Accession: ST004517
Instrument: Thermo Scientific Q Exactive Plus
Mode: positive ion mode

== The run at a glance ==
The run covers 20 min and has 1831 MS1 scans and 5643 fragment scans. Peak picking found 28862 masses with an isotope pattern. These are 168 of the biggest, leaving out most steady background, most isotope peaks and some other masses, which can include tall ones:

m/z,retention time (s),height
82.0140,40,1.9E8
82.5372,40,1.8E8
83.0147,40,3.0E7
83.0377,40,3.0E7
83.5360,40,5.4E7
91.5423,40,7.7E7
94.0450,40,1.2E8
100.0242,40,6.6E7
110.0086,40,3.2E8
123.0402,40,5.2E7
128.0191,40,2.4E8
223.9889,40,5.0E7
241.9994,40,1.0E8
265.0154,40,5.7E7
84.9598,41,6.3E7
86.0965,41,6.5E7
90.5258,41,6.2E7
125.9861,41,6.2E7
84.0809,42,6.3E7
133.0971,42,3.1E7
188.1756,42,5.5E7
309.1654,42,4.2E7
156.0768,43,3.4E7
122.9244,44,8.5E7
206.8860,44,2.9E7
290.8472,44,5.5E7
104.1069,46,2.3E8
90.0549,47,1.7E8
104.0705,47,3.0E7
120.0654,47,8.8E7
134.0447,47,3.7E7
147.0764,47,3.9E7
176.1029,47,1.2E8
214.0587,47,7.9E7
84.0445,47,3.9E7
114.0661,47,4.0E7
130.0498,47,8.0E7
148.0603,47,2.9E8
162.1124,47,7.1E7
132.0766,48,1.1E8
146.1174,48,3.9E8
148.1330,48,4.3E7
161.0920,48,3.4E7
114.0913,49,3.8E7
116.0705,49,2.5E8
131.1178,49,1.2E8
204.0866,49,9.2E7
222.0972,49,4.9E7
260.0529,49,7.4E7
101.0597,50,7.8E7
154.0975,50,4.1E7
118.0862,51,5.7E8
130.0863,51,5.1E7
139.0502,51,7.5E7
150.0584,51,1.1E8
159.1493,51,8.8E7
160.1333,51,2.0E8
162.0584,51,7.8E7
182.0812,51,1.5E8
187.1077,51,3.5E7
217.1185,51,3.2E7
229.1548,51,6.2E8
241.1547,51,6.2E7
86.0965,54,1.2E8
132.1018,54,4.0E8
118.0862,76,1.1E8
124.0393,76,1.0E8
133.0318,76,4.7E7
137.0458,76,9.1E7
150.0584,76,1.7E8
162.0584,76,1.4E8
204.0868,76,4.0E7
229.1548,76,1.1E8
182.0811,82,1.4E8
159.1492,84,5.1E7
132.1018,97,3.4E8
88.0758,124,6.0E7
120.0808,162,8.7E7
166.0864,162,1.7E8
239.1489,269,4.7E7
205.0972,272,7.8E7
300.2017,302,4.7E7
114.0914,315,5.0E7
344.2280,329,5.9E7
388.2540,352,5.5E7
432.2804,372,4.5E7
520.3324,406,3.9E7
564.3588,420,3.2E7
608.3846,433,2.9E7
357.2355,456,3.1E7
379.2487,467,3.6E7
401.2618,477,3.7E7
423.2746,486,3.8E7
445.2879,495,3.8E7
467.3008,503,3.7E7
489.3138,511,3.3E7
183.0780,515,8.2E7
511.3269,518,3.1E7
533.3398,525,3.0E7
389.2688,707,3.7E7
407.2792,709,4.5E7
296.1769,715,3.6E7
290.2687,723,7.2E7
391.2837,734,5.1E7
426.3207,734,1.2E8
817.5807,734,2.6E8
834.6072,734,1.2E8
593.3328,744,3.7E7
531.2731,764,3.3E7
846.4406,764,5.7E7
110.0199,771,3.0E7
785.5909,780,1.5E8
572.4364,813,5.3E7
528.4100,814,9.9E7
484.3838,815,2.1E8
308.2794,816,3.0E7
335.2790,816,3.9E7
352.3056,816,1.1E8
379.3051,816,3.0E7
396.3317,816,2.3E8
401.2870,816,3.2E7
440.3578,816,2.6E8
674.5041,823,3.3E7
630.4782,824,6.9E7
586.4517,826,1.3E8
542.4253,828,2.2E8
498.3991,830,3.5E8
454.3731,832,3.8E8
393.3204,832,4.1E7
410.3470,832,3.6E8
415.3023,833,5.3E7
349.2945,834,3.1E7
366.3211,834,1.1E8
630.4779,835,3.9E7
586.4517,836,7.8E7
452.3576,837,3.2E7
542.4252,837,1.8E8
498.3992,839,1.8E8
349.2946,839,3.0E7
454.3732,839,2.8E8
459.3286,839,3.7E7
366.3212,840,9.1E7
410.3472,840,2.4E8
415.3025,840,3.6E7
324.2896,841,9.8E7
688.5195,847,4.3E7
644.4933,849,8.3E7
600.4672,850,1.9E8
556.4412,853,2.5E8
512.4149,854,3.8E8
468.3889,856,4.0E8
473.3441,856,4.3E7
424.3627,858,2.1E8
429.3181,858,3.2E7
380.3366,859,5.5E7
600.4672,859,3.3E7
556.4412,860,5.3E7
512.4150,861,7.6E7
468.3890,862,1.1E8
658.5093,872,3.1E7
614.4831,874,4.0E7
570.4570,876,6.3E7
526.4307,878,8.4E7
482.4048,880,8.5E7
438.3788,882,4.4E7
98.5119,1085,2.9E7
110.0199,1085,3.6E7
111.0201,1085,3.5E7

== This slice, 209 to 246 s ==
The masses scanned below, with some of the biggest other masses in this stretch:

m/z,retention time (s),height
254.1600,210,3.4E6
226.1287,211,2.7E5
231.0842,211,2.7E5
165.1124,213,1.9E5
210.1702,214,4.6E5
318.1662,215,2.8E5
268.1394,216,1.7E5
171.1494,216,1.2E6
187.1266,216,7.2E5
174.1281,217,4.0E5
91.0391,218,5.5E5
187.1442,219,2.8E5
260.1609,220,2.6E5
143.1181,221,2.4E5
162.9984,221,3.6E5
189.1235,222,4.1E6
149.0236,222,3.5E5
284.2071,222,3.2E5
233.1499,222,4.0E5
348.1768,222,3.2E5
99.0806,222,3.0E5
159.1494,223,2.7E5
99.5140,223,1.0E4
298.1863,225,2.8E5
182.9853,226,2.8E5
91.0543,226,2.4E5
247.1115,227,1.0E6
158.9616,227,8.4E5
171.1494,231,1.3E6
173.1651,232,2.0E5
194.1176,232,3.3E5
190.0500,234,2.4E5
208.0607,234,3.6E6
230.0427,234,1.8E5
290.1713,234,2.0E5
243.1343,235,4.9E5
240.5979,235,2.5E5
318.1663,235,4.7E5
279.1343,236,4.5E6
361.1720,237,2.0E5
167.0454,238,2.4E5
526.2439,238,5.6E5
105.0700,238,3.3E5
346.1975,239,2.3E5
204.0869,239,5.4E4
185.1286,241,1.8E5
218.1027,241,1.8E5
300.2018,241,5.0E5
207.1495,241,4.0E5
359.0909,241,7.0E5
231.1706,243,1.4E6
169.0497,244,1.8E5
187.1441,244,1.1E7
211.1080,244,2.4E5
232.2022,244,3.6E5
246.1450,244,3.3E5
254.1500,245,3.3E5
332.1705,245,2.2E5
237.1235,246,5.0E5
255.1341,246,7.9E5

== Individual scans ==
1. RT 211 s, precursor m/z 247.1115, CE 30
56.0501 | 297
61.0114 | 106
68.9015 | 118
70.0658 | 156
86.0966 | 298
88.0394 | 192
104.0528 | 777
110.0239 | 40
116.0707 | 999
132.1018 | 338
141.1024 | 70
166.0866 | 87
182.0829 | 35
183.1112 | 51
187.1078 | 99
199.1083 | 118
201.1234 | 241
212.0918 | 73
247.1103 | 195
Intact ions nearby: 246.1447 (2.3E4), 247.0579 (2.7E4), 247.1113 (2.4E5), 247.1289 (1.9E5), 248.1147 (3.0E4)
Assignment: Tentatively Methionylproline, CSCCC(N)C(=O)N1CCCC1C(=O)O or a related isomer (C10H18N2O3S, [M+H]+). Class: Carboxylic acids and derivatives.
Peak assignments:
- 56.0501: C3H6N+
- 61.0114: C2H5S+
- 70.0658: C4H8N+
- 86.0966: C5H12N+
- 88.0394: C3H6NO2+
- 104.0528: C4H10NS+
- 116.0707: C5H10NO2+
- 132.1018: C6H14NO2+
- 141.1024: C7H13N2O+
- 166.0866: C9H12NO2+
- 187.1078: C8H15N2O3+
- 199.1083: C9H15N2O3+
- 201.1234: C9H17N2O3+
- 247.1103: C10H19N2O3S+ (precursor)

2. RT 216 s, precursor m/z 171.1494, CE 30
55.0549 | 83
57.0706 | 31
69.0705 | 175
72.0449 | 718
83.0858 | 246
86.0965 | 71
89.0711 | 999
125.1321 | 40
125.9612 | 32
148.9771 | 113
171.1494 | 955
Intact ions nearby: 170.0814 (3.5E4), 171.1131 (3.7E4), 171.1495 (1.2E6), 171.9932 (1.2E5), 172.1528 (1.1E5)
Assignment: Ion C9H19N2O+, likely [M+H]+ of C9H18N2O; structure open.
Chance of each structure for C9H18N2O [M+H]+:
- 0.27 3-Cyclohexyl-1,1-dimethylurea, CN(C)C(=O)NC1CCCCC1
- 0.73 something else
Peak assignments:
- 55.0549: C4H7+
- 69.0705: C5H9+
- 72.0449: C3H6NO+
- 83.0858: C6H11+
- 86.0965: C5H12N+
- 89.0711: C3H9N2O+
- 171.1494: C9H19N2O+ (precursor)

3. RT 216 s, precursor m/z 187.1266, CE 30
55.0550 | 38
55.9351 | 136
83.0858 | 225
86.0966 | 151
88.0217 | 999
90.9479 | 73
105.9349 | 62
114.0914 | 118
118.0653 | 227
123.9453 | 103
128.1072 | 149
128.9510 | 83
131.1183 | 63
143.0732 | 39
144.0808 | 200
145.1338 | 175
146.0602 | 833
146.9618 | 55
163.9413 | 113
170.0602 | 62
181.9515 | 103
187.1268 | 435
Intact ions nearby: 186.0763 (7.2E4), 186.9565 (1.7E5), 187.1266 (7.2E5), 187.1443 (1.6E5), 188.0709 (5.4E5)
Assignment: Ion formula C9H19N2S+; adduct and structure open. This scan alone may not settle the call. Much of the strong signal is not assigned to this ion.

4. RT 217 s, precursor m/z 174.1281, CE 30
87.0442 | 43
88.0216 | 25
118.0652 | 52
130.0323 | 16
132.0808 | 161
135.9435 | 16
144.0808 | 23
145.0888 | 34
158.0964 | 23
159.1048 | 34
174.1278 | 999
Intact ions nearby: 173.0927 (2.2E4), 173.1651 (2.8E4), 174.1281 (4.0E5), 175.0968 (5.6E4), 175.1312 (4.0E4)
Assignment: [M+H]+ of C12H15N; best candidate, uncertain: 2,2,4-Trimethyl-1,2-dihydroquinoline, CC1=CC(C)(C)Nc2ccccc21. Class: Quinolines and derivatives.
Chance of each structure for C12H15N [M+H]+:
- 0.65 2,2,4-Trimethyl-1,2-dihydroquinoline, CC1=CC(C)(C)Nc2ccccc21
- 0.35 something else
Peak assignments:
- 118.0652: C8H8N+
- 132.0808: C9H10N+
- 144.0808: C10H10N+
- 145.0888: C10H11N+•
- 158.0964: C11H12N+
- 159.1048: C11H13N+•
- 174.1278: C12H16N+ (precursor)

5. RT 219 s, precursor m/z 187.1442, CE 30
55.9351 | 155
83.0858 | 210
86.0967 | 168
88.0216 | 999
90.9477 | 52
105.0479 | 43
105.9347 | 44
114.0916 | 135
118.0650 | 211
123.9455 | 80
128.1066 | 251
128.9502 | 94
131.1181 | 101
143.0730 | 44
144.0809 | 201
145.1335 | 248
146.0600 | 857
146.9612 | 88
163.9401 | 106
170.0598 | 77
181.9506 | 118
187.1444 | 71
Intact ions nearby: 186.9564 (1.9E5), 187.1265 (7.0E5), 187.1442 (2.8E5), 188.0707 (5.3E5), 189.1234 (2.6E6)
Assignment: Ion formula C9H19N2O2+; adduct and structure open. Possibly formed in the source. Much of the strong signal is not assigned to this ion. The spectrum may be mixed.

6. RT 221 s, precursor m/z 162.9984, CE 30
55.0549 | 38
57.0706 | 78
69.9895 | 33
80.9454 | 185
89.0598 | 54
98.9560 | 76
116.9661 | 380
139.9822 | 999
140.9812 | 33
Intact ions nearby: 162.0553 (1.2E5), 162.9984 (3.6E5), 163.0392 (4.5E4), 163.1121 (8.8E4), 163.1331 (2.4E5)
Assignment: Likely inorganic or metal-containing ion. The spectrum may be mixed.

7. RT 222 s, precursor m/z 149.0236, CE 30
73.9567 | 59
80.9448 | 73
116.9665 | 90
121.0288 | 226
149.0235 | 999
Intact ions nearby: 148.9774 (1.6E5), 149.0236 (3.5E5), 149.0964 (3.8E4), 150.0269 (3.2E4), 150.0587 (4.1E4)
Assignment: Ion formula probably C8H5O3+.
Peak assignments:
- 121.0288: C7H5O2+
- 149.0235: C8H5O3+ (precursor)

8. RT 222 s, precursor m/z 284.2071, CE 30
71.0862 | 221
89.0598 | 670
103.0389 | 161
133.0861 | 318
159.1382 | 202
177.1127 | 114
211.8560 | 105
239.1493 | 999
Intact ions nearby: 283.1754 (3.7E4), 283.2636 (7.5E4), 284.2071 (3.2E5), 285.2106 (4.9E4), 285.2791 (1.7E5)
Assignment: Ion C12H30NO6+, likely [M+NH4]+ of C12H26O6; structure open. Class: Organooxygen compounds. This scan alone may not settle the call.
Chance of each structure for C12H26O6 [M+NH4]+:
- 0.49 3,6,9,12,15-Pentaoxaheptadecan-1-ol, CCOCCOCCOCCOCCOCCO
- 0.51 something else
Peak assignments:
- 71.0862: C5H11+
- 89.0598: C4H9O2+
- 103.0389: C4H7O3+
- 159.1382: C9H19O2+
- 239.1493: C10H23O6+

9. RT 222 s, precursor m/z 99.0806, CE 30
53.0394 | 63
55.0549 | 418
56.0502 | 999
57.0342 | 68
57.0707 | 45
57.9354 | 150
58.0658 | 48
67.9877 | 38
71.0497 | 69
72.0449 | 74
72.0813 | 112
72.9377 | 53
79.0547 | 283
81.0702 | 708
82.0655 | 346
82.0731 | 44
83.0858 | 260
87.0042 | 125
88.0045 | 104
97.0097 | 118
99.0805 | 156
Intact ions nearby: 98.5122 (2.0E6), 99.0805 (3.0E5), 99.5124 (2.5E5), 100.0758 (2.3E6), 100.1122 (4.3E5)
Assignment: Ion formula C6H11O+; adduct and structure open. The spectrum may be mixed.

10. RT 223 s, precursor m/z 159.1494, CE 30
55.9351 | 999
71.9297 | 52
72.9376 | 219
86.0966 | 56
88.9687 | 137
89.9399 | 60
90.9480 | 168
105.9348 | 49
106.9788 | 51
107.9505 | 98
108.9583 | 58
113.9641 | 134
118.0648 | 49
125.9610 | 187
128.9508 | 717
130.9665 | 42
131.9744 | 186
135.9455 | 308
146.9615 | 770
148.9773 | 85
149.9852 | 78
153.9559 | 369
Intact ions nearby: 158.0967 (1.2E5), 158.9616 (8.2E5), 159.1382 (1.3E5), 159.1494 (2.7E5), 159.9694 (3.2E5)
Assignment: Likely inorganic or metal-containing ion. The spectrum may be mixed.

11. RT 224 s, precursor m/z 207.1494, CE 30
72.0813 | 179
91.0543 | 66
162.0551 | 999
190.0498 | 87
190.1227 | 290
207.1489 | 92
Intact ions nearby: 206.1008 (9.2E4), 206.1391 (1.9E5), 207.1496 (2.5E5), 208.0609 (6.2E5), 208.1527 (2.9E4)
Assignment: Ion C12H19N2O+, likely [M+H]+ of C12H18N2O; structure open. Much of the strong signal is not assigned to this ion.

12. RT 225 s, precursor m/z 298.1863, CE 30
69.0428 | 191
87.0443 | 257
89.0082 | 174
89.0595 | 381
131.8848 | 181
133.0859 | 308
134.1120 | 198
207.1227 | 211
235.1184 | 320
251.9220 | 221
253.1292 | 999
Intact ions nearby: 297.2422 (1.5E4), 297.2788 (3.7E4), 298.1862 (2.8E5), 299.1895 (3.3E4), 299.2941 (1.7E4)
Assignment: Ion C12H28NO7+, likely [M+NH4]+ of C12H24O7; structure open. This scan alone may not settle the call.
Chance of each structure for C12H24O7 [M+NH4]+:
- 0.43 CCOC(=O)COCCOCCOCCOCCO
- 0.57 something else
Peak assignments:
- 87.0443: C4H7O2+
- 89.0595: C4H9O2+
- 207.1227: C9H19O5+
- 235.1184: C10H19O6+
- 253.1292: C10H21O7+

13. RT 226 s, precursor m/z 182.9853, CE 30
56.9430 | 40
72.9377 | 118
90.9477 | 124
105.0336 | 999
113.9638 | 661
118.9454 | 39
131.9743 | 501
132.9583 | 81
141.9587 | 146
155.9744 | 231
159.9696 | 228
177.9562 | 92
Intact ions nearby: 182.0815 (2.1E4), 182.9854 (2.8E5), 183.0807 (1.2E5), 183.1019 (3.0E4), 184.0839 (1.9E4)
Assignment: Likely inorganic or metal-containing ion.

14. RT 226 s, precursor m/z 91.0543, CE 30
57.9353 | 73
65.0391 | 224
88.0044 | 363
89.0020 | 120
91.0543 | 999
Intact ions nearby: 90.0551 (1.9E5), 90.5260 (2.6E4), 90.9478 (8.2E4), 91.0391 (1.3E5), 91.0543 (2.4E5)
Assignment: Ion formula probably C7H7+. This scan alone may not settle the call. The spectrum may be mixed.

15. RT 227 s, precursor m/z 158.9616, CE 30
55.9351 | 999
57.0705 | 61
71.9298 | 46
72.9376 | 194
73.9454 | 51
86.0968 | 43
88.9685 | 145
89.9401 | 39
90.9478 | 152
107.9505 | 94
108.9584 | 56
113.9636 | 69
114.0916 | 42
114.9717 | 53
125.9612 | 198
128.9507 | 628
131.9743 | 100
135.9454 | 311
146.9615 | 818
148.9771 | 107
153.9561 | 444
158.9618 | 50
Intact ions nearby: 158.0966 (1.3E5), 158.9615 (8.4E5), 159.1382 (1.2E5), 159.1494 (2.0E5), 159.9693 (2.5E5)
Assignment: Likely salt cluster ion.

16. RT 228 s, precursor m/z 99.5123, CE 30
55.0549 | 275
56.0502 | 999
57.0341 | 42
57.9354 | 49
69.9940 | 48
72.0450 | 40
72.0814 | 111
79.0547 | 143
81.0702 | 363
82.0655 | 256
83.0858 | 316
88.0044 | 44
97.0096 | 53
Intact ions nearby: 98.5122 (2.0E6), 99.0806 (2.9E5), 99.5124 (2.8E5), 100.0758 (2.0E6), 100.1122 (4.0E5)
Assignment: No formula scored well. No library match. The spectrum may be mixed.

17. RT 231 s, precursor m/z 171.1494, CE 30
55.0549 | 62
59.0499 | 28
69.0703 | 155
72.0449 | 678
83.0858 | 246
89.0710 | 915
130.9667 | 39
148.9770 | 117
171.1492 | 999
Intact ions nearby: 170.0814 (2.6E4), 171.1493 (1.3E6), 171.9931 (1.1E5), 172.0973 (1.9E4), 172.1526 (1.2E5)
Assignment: Ion C9H19N2O+, likely [M+H]+ of C9H18N2O; structure open.
Chance of each structure for C9H18N2O [M+H]+:
- 0.28 3-Cyclohexyl-1,1-dimethylurea, CN(C)C(=O)NC1CCCCC1
- 0.72 something else
Peak assignments:
- 55.0549: C4H7+
- 69.0703: C5H9+
- 72.0449: C3H6NO+
- 83.0858: C6H11+
- 89.0710: C3H9N2O+
- 171.1492: C9H19N2O+ (precursor)

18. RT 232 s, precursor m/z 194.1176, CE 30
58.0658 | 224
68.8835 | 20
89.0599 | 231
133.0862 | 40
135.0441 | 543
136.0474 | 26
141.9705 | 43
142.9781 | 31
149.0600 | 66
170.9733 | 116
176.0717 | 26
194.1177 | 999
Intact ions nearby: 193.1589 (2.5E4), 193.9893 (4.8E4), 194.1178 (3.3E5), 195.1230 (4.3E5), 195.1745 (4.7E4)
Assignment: Losses from the precursor: C2H7N to 149.0600, C3H9N to 135.0441. Fragments with one fitting formula: 89.0599 C4H9O2+. Commonly read as 89.0599 (polyethylene glycol unit), though other structures fit. No formula scored well. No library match.

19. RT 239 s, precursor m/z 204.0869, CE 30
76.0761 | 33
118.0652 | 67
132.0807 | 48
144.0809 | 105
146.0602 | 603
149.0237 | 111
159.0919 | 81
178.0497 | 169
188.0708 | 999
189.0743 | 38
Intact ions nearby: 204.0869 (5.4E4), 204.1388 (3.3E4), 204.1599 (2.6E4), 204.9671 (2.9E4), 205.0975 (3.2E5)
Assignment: Ion formula probably C8H14NO5+. The call may need more than this one scan. Much of the strong signal is not assigned to this ion. The spectrum may be mixed.

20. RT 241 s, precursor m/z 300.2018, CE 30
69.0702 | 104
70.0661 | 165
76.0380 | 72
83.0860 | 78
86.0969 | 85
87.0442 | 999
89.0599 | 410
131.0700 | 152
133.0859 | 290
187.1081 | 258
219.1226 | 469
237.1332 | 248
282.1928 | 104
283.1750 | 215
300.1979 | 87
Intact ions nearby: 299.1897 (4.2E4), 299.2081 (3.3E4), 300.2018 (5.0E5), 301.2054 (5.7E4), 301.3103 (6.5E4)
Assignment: Likely Hexaethylene glycol, OCCOCCOCCOCCOCCOCCO (C12H26O7, [M+NH4]+). Class: Organooxygen compounds.
Chance of each structure for C12H26O7 [M+NH4]+:
- 0.79 Hexaethylene glycol, OCCOCCOCCOCCOCCOCCO
- 0.21 something else
Peak assignments:
- 69.0702: C5H9+
- 83.0860: C6H11+
- 87.0442: C4H7O2+
- 89.0599: C4H9O2+
- 131.0700: C6H11O3+
- 219.1226: C10H19O5+
- 237.1332: C10H21O6+
- 283.1750: C12H27O7+

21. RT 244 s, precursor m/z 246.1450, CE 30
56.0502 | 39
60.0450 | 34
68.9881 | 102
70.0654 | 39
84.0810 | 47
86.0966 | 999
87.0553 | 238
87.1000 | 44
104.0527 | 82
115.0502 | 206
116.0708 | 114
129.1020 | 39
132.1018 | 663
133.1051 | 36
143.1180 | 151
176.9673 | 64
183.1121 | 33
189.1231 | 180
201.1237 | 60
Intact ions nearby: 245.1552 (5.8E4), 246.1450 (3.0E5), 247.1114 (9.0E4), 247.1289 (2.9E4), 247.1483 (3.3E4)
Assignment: Tentatively Gly-Gly-Leu, CC(C)CC(NC(=O)CNC(=O)CN)C(=O)O or a related isomer (C10H19N3O4, [M+H]+). Class: Carboxylic acids and derivatives.
Peak assignments:
- 84.0810: C5H10N+
- 86.0966: C5H12N+
- 87.0553: C3H7N2O+
- 115.0502: C4H7N2O2+
- 116.0708: C5H10NO2+
- 132.1018: C6H14NO2+
- 143.1180: C7H15N2O+
- 189.1231: C8H17N2O3+
- 201.1237: C9H17N2O3+

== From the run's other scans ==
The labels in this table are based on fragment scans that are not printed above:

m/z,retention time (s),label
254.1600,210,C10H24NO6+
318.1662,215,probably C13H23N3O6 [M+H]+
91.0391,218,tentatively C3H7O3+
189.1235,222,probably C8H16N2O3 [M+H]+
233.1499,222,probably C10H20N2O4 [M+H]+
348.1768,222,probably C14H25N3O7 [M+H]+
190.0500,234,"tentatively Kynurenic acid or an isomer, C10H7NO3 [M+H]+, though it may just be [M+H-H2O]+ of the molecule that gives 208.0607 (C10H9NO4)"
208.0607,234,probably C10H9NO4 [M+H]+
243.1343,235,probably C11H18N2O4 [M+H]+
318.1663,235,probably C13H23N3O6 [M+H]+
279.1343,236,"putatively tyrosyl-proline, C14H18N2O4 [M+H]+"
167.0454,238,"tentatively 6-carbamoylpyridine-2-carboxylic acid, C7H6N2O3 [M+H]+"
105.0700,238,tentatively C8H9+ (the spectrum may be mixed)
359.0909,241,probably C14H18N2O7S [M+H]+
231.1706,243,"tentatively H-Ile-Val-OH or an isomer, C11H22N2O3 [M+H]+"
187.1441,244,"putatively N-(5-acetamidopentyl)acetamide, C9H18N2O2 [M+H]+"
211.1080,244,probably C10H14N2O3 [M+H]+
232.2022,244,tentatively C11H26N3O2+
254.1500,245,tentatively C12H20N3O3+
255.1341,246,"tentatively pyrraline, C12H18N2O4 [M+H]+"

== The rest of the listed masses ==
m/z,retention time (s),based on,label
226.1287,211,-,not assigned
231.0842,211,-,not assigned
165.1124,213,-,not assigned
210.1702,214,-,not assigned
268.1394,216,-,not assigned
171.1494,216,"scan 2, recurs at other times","probably C9H18N2O [M+H]+ (perhaps background, or a peak's tail)"
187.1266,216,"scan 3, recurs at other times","probably C9H19N2S+ (the spectrum may be mixed) (perhaps background, or a peak's tail)"
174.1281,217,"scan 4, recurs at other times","tentatively 2,2,4-Trimethyl-1,2-dihydroquinoline, C12H15N [M+H]+, usually a lab contaminant (perhaps background, or a peak's tail)"
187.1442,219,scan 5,probably C9H19N2O2+ (the spectrum may be mixed)
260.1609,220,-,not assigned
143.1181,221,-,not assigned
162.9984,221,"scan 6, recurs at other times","probably an inorganic or metal-containing ion (perhaps background, or a peak's tail)"
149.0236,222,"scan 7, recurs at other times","tentatively C8H5O3+ (perhaps background, or a peak's tail)"
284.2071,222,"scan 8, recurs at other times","probably C12H26O6 [M+NH4]+ (perhaps background, or a peak's tail)"
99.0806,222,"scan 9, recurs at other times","probably C6H11O+ (the spectrum may be mixed) (perhaps background, or a peak's tail)"
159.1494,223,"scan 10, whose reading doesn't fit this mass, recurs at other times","not assigned (perhaps background, or a peak's tail)"
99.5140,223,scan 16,not assigned
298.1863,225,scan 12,probably C12H24O7 [M+NH4]+
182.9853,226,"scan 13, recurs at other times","probably an inorganic or metal-containing ion (perhaps background, or a peak's tail)"
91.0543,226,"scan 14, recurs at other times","tentatively C7H7+ (the spectrum may be mixed) (perhaps background, or a peak's tail)"
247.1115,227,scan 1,"tentatively Methionylproline or an isomer, C10H18N2O3S [M+H]+"
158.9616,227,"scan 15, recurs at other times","probably a salt cluster ion (perhaps background, or a peak's tail)"
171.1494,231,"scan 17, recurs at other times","probably C9H18N2O [M+H]+ (perhaps background, or a peak's tail)"
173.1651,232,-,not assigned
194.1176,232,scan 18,not assigned
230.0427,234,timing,probably [M+Na]+ of the molecule that gives 208.0607 (C10H9NO4)
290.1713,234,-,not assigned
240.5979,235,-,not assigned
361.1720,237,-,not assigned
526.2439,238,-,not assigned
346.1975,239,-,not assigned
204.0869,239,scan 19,tentatively C8H14NO5+ (the spectrum may be mixed)
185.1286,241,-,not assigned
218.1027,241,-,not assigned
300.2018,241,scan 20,"likely Hexaethylene glycol, C12H26O7 [M+NH4]+, usually a lab contaminant"
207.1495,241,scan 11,probably C12H18N2O [M+H]+ (the spectrum may be mixed)
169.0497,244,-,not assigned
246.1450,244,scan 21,"tentatively Gly-Gly-Leu or an isomer, C10H19N3O4 [M+H]+"
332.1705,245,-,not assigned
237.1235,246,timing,probably [M+H-H2O]+ of the molecule that gives 255.1341 (tentatively pyrraline)

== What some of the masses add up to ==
- At 234 s, 2 masses probably come from one molecule, C10H9NO4: 208.0607 [M+H]+ and 230.0427 [M+Na]+.
- At 246 s, 2 masses probably come from one molecule, tentatively pyrraline (C12H18N2O4): 255.1341 [M+H]+ and 237.1235 [M+H-H2O]+.